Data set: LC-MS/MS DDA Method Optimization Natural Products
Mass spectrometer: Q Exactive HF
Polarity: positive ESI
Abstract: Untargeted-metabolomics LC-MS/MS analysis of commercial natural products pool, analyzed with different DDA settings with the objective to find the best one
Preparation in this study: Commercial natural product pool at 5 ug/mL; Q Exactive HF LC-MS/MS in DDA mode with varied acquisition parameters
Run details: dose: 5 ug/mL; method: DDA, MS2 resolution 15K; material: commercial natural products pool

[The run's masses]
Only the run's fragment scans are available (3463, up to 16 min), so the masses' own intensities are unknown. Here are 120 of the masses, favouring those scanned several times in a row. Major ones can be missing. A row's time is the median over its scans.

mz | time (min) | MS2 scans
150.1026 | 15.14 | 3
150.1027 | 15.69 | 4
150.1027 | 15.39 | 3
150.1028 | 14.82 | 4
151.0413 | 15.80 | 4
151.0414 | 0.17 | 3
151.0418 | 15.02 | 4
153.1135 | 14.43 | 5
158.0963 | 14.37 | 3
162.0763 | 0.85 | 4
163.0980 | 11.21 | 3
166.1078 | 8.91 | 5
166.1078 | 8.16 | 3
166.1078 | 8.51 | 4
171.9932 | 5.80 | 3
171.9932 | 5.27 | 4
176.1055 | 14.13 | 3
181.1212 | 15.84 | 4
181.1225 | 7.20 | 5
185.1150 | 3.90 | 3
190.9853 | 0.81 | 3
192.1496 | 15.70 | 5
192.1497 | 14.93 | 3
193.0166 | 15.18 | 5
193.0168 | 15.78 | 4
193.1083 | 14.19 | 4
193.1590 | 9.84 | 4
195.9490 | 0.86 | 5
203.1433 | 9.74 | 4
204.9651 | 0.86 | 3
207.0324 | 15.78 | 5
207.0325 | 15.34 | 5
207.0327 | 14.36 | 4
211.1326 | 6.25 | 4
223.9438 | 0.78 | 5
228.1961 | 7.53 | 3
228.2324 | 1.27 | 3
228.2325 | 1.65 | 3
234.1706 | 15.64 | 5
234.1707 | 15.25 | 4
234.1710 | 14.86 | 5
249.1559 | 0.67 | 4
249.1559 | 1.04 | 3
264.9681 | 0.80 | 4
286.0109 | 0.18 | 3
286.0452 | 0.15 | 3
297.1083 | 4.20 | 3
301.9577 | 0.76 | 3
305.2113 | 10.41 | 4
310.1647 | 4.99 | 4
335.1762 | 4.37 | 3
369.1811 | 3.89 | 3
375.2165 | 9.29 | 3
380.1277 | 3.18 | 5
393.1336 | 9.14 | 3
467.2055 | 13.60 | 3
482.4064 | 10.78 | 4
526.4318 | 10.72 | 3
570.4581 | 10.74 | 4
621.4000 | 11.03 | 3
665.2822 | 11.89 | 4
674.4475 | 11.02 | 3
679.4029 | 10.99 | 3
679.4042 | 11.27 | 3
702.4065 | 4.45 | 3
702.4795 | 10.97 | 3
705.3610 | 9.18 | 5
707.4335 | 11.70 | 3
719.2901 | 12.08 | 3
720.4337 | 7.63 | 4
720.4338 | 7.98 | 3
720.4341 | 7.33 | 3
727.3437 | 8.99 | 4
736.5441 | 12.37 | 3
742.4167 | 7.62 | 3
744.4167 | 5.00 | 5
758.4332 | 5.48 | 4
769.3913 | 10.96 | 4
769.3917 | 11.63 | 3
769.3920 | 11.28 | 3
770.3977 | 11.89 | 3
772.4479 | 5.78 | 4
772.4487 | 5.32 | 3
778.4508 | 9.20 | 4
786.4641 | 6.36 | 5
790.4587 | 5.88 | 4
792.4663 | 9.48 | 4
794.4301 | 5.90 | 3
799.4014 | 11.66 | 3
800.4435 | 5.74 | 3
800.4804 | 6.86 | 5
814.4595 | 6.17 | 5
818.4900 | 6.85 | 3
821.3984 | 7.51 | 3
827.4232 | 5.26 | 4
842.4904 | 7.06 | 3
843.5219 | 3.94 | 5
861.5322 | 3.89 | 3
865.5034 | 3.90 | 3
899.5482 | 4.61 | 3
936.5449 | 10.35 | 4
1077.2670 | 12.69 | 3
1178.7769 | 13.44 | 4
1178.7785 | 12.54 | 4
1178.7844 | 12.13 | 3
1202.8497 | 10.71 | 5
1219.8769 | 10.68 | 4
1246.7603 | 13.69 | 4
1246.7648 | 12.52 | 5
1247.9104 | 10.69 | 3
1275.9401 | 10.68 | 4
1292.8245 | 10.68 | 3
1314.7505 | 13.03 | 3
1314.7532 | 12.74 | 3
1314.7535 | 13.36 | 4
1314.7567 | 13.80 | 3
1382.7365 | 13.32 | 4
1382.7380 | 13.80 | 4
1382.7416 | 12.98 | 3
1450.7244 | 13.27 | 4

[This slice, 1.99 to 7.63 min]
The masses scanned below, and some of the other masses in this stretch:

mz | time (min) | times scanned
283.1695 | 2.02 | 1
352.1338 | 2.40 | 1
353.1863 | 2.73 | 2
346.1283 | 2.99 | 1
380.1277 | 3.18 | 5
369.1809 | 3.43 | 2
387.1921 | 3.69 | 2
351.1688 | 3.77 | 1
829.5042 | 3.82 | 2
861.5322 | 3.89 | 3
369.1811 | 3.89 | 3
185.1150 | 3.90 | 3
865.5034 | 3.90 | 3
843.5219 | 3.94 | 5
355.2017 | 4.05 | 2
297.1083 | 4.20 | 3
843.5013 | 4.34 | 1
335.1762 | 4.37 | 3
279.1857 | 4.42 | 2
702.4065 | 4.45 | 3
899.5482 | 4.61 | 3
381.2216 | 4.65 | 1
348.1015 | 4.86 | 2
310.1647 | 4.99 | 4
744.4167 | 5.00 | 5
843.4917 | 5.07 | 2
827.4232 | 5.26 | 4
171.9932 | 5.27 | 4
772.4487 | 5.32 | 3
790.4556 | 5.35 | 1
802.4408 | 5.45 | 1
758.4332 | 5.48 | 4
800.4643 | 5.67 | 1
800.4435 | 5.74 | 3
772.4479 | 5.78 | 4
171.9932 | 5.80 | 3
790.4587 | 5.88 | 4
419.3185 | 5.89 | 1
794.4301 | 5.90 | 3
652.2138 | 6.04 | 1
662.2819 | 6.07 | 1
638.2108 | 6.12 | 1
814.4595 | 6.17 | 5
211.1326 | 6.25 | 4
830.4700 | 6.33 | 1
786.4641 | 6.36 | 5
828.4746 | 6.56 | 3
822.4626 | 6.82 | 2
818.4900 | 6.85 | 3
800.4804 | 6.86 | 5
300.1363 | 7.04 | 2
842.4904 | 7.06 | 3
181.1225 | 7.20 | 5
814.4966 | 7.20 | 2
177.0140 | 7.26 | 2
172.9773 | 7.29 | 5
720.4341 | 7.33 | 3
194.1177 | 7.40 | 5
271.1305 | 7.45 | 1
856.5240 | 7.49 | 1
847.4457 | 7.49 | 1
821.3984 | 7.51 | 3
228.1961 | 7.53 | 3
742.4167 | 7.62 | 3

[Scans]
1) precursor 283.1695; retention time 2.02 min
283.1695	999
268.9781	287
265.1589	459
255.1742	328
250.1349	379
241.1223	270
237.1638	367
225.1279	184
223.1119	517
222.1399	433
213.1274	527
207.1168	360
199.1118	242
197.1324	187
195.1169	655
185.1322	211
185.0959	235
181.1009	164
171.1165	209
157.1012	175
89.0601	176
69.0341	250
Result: Composition C19H23O2+; not identified further. Estimated probability 0.99.
Fragment ions:
69.0341 C4H5O+
157.1012 C12H13+
171.1165 C13H15+
181.1009 C14H13+
185.0959 C13H13O+
185.1322 C14H17+
195.1169 C15H15+
197.1324 C15H17+
199.1118 C14H15O+
207.1168 C16H15+
213.1274 C15H17O+
222.1399 C17H18+•
223.1119 C16H15O+
225.1279 C16H17O+
237.1638 C18H21+
241.1223 C16H17O2+
250.1349 C18H18O+•
255.1742 C18H23O+
265.1589 C19H21O+
283.1695 C19H23O2+ precursor

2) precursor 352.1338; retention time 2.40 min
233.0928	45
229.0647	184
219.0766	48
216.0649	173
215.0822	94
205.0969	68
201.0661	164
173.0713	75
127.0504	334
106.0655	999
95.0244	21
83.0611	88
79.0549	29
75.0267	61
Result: Low-mass fragments fit 127.0504 C5H7N2O2+, 106.0655 C7H8N+, 83.0611 C4H7N2+.

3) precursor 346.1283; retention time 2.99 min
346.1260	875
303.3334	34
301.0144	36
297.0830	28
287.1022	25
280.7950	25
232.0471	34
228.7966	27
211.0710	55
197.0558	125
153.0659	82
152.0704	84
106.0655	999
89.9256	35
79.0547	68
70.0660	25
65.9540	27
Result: Low-mass fragments fit 153.0659 C7H9N2O2+, 106.0655 C7H8N+, 79.0547 C6H7+.

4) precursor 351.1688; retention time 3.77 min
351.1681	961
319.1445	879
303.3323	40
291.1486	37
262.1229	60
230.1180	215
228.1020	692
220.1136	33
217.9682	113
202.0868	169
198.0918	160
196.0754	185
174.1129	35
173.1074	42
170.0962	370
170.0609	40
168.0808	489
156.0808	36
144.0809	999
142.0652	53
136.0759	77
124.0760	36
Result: Low-mass fragments fit 170.0962 C12H12N+, 144.0809 C10H10N+, 142.0652 C10H8N+, 136.0759 C8H10NO+.

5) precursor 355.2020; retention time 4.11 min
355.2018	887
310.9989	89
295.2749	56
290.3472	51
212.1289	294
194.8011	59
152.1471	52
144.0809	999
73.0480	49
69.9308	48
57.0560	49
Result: Composition C21H27N2O3+; not identified further. Estimated probability 0.98. Likely class: Indoles and derivatives. A better scan would help confirm this.
Fragment ions:
144.0809 C10H10N+
212.1289 C11H18NO3+
355.2018 C21H27N2O3+ precursor

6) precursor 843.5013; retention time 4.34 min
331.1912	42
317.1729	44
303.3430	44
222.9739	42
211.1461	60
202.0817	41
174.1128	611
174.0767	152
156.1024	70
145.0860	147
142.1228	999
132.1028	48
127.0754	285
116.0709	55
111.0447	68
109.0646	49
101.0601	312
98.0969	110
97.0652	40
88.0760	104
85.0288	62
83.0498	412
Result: Low-mass fragments fit 174.1128 C8H16NO3+, 174.0767 C7H12NO4+, 156.1024 C8H14NO2+, 145.0860 C7H13O3+, 142.1228 C8H16NO+, 127.0754 C7H11O2+, 116.0709 C5H10NO2+, 111.0447 C6H7O2+, 101.0601 C5H9O2+, 98.0969 C6H12N+, 88.0760 C4H10NO+, 85.0288 C4H5O2+, 83.0498 C5H7O+.

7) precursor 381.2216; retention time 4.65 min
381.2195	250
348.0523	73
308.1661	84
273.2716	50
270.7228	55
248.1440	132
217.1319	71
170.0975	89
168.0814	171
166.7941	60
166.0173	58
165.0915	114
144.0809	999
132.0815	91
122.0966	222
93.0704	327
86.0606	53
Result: Low-mass fragments fit 168.0814 C12H10N+, 165.0915 C10H13O2+, 144.0809 C10H10N+, 132.0815 C9H10N+, 122.0966 C8H12N+, 93.0704 C7H9+, 86.0606 C4H8NO+.

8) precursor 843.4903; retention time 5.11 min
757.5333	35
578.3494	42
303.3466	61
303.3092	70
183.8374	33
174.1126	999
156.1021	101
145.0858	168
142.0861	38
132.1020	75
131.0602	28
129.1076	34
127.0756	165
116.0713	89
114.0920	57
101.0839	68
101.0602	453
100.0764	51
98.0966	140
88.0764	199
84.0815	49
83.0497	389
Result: Low-mass fragments fit 174.1126 C8H16NO3+, 156.1021 C8H14NO2+, 145.0858 C7H13O3+, 132.1020 C6H14NO2+, 127.0756 C7H11O2+, 116.0713 C5H10NO2+, 114.0920 C6H12NO+, 101.0602 C5H9O2+, 100.0764 C5H10NO+, 98.0966 C6H12N+, 88.0764 C4H10NO+, 83.0497 C5H7O+.

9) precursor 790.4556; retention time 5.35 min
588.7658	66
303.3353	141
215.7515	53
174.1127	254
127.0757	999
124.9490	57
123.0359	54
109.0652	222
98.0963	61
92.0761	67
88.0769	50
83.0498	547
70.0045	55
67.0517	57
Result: Ion C39H68NO15+, likely [M+H]+ of C39H67NO15; structure open. Estimated probability 0.82.
Fragment ions:
83.0498 C5H7O+
98.0963 C6H12N+
109.0652 C7H9O+
127.0757 C7H11O2+
174.1127 C8H16NO3+

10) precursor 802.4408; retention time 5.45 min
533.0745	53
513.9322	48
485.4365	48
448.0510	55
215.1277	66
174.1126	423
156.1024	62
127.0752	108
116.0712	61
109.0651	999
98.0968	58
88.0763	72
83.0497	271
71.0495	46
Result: Low-mass fragments fit 174.1126 C8H16NO3+, 156.1024 C8H14NO2+, 127.0752 C7H11O2+, 116.0712 C5H10NO2+, 109.0651 C7H9O+, 98.0968 C6H12N+, 88.0763 C4H10NO+, 83.0497 C5H7O+.

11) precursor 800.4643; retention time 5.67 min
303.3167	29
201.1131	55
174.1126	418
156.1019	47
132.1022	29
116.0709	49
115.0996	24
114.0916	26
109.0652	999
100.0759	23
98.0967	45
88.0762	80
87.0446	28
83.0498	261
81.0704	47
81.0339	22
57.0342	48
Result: Low-mass fragments fit 174.1126 C8H16NO3+, 109.0652 C7H9O+, 88.0762 C4H10NO+, 83.0498 C5H7O+.

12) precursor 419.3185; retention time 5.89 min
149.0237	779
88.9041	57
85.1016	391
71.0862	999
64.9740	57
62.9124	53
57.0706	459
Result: Low-mass fragments fit 85.1016 C6H13+, 71.0862 C5H11+.

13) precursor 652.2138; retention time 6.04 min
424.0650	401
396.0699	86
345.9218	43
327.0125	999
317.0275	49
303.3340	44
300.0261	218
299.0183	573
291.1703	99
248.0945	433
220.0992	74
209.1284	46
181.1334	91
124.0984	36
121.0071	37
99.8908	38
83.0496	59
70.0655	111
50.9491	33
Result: Best ion formula, uncertain: C32H39BrN5O5+. Estimated probability 0.53.
Fragment ions:
70.0655 C4H8N+
83.0496 C5H7O+
181.1334 C10H17N2O+
209.1284 C11H17N2O2+
291.1703 C16H23N2O3+
299.0183 C15H12BrN2+
300.0261 C15H13BrN2+•
327.0125 C16H12BrN2O+
396.0699 C20H19BrN3O+
424.0650 C21H19BrN3O2+
Candidates, with the chance of each:
CC(C)CC1C(=O)N2CCCC2C2(O)OC(NC(=O)C3(O)C=C4c5cccc6[nH]c(Br)c(c56)CC4N(C)C3)(C(C)C)C(=O)N12 as [M+H-H2O]+ 8%
CCC(C)C1C(=O)N2CCCC2C2(O)OC(NC(=O)C3=CN(C)C4Cc5c(Br)[nH]c6cccc(c56)C4=C3)(C(C)C)C(=O)N12 as [M+H]+ (in silico) 4%
CC(C)CC1C(=O)N2CCCC2C2(O)OC(NC(=O)C3=CN(C)C4Cc5c(Br)[nH]c6cccc(c56)C4=C3)(C(C)C)C(=O)N12 as [M+H]+ (in silico) 3%
something else 85%

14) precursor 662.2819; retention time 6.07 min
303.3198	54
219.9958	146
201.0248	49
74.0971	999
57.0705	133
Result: Low-mass fragments fit 74.0971 C4H12N+, 57.0705 C4H9+.

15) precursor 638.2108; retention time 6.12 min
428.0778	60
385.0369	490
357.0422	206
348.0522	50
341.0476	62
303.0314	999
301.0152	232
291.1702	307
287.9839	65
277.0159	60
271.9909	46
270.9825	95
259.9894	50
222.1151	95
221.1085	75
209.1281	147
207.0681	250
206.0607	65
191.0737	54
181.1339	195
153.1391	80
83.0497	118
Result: Low-mass fragments fit 153.1391 C9H17N2+, 83.0497 C5H7O+.

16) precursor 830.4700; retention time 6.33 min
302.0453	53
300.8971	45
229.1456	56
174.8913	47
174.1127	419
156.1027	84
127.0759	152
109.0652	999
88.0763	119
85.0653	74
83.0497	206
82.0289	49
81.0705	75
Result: Low-mass fragments fit 174.1127 C8H16NO3+, 156.1027 C8H14NO2+, 127.0759 C7H11O2+, 109.0652 C7H9O+, 88.0763 C4H10NO+, 85.0653 C5H9O+, 83.0497 C5H7O+, 81.0705 C6H9+.

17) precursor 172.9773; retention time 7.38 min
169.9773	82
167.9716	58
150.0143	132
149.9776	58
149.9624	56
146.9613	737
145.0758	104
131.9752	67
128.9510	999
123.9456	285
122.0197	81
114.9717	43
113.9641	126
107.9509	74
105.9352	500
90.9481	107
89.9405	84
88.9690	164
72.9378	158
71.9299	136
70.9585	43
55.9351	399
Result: Reads as inorganic or metal-containing ion. Estimated probability 0.80.

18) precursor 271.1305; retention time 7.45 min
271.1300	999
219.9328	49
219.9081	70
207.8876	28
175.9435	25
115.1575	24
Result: Best ion formula, uncertain: C15H20NaO3+.

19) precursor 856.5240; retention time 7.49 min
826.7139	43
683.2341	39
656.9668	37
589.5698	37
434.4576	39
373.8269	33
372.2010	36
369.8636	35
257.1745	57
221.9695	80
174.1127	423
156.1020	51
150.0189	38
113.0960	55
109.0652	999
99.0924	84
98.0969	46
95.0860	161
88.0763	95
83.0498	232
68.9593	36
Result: Low-mass fragments fit 174.1127 C8H16NO3+, 156.1020 C8H14NO2+, 113.0960 C7H13O+, 109.0652 C7H9O+, 99.0924 C5H11N2+, 95.0860 C7H11+, 88.0763 C4H10NO+, 83.0498 C5H7O+.

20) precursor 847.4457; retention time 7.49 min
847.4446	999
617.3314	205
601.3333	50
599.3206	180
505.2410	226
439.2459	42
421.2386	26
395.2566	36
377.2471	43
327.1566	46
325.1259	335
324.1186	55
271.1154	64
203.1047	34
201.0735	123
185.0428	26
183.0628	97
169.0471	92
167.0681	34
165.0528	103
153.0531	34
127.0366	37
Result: [M+Na]+ of C43H68O15; a weak lead is CCC1C=C(C)C(O)CC=CC=C(COC2OC(C)C(O)C(O)C2OC)C(=O)OC(C(C)O)CC=C(C)C=C(C)C1OC1OC(C)(C)C(OC(=O)C(C)C)C(O)C1O or something close to it. Estimated probability 0.55. Likely class: Organooxygen compounds.
Fragment ions:
127.0366 C4H8NaO3+
153.0531 C6H10NaO3+
165.0528 C7H10NaO3+
167.0681 C7H12NaO3+
169.0471 C6H10NaO4+
183.0628 C7H12NaO4+
185.0428 C6H10NaO5+
201.0735 C7H14NaO5+
203.1047 C11H16NaO2+
271.1154 C11H20NaO6+
324.1186 C14H21NaO7+•
325.1259 C14H22NaO7+
327.1566 C18H24NaO4+
395.2566 C24H36NaO3+
421.2386 C27H33O4+
439.2459 C25H36NaO5+
505.2410 C25H38NaO9+
847.4446 C43H68NaO15+ precursor

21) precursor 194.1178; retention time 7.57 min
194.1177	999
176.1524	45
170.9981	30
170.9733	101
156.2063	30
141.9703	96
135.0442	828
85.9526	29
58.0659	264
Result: [M]+ of C11H16NO2; best candidate, uncertain: (4-carboxyphenyl)methyl-trimethylazanium, C[N+](C)(C)Cc1ccc(C(=O)O)cc1. Estimated probability 0.56.
Fragment ions:
58.0659 C3H8N+
135.0442 C8H7O2+
194.1177 C11H16NO2+ precursor
Candidates for C11H16NO2 [M]+, with the chance of each:
(4-carboxyphenyl)methyl-trimethylazanium, C[N+](C)(C)Cc1ccc(C(=O)O)cc1 56%
(3-carboxyphenyl)methyl-trimethylazanium, C[N+](C)(C)Cc1cccc(C(=O)O)c1 6%
something else 38%

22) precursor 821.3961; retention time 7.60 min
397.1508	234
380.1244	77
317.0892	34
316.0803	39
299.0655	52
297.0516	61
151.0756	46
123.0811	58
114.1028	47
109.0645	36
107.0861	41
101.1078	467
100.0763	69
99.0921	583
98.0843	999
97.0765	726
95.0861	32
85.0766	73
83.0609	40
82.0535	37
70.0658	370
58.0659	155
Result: [M+H]+ of C43H56N4O12; best candidate, uncertain: COC1C=COC2(C)Oc3c(C)c(O)c4c(c3C2=O)C(=O)C(C=NN2CCN(C)CC2)=C(NC(=O)C(C)=CC=CC(C)C(O)C(C)C(O)C(C)C(OC(C)=O)C1C)C4=O. Estimated probability 0.65. Likely class: Naphthofurans.
Fragment ions:
58.0659 C3H8N+
70.0658 C4H8N+
85.0766 C4H9N2+
97.0765 C5H9N2+
99.0921 C5H11N2+
100.0763 C5H10NO+
101.1078 C5H13N2+
107.0861 C8H11+
114.1028 C5H12N3+
123.0811 C8H11O+
151.0756 C9H11O2+
297.0516 C15H9N2O5+
380.1244 C20H18N3O5+
Candidates for C43H56N4O12 [M+H]+, with the chance of each:
COC1C=COC2(C)Oc3c(C)c(O)c4c(c3C2=O)C(=O)C(C=NN2CCN(C)CC2)=C(NC(=O)C(C)=CC=CC(C)C(O)C(C)C(O)C(C)C(OC(C)=O)C1C)C4=O 65%
something else 35%

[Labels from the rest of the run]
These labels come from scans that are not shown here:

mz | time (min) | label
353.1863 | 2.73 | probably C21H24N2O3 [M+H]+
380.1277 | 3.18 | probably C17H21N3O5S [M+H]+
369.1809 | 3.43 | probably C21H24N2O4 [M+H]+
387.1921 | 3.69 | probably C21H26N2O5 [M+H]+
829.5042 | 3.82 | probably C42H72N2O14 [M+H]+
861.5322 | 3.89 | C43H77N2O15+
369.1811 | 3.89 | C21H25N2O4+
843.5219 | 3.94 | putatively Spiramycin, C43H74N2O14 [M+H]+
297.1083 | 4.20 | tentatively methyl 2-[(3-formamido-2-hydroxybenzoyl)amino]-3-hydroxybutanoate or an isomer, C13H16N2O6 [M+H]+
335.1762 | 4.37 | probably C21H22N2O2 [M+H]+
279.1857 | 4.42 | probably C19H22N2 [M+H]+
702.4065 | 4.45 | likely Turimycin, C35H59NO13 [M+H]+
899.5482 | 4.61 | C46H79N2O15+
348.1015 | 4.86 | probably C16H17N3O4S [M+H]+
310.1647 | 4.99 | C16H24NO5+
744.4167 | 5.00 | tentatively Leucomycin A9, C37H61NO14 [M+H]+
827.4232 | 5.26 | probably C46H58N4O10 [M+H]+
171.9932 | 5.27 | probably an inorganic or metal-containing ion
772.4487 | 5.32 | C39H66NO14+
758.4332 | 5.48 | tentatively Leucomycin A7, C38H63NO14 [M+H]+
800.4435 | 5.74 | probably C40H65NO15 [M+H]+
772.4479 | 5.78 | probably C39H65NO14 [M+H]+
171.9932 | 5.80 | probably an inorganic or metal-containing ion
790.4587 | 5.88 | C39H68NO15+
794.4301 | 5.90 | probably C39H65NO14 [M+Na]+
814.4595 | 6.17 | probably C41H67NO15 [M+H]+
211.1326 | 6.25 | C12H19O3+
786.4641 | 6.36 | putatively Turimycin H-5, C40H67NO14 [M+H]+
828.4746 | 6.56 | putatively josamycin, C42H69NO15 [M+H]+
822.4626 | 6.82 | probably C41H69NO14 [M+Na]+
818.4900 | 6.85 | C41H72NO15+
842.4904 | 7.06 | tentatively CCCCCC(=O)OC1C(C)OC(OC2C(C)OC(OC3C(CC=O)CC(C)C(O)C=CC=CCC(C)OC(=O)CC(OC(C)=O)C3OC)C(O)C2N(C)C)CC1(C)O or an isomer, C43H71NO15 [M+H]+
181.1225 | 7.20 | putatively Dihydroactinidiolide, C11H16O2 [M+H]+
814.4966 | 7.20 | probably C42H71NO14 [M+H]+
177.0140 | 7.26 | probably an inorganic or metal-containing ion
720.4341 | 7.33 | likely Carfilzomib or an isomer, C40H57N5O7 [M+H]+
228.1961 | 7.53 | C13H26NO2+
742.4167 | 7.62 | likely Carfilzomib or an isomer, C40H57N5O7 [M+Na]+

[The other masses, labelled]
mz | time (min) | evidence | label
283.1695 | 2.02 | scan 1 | C19H23O2+
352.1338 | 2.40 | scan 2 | unknown
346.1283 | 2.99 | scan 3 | unknown
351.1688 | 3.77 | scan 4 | unknown
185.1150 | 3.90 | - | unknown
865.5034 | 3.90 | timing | probably [M+Na]+ of the molecule that gives 843.5219 (putatively Spiramycin)
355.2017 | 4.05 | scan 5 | probably C21H27N2O3+
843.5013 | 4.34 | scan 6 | unknown
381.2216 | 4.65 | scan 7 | unknown
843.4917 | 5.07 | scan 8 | unknown
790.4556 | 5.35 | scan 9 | probably C39H67NO15 [M+H]+
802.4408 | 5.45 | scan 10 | unknown
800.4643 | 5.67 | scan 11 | unknown
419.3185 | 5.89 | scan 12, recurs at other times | unknown (perhaps background, or a peak's tail)
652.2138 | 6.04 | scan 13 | tentatively C32H39BrN5O5+
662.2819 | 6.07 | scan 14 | unknown
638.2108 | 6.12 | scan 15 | unknown
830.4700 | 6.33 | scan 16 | unknown
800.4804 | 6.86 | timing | probably [M+H]+ of the molecule that gives 822.4626 (C41H69NO14)
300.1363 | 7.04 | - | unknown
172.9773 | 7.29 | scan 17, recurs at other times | probably an inorganic or metal-containing ion (perhaps background, or a peak's tail)
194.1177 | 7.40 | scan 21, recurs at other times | tentatively (4-carboxyphenyl)methyl-trimethylazanium, C11H16NO2 [M]+, usually a lab contaminant (perhaps background, or a peak's tail)
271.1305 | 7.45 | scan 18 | tentatively C15H20NaO3+
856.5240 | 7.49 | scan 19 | unknown
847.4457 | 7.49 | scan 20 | tentatively CCC1C=C(C)C(O)CC=CC=C(COC2OC(C)C(O)C(O)C2OC)C(=O)OC(C(C)O)CC=C(C)C=C(C)C1OC1OC(C)(C)C(OC(=O)C(C)C)C(O)C1O or an isomer, C43H68O15 [M+Na]+
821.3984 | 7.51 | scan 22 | tentatively COC1C=COC2(C)Oc3c(C)c(O)c4c(c3C2=O)C(=O)C(C=NN2CCN(C)CC2)=C(NC(=O)C(C)=CC=CC(C)C(O)C(C)C(O)C(C)C(OC(C)=O)C1C)C4=O, C43H56N4O12 [M+H]+

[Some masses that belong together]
- At 3.94 min, 2 masses probably come from one molecule, putatively Spiramycin (C43H74N2O14): 843.5219 [M+H]+ and 865.5034 [M+Na]+.
- At 6.82 min, 2 masses probably come from one molecule, C41H69NO14: 822.4626 [M+Na]+ and 800.4804 [M+H]+.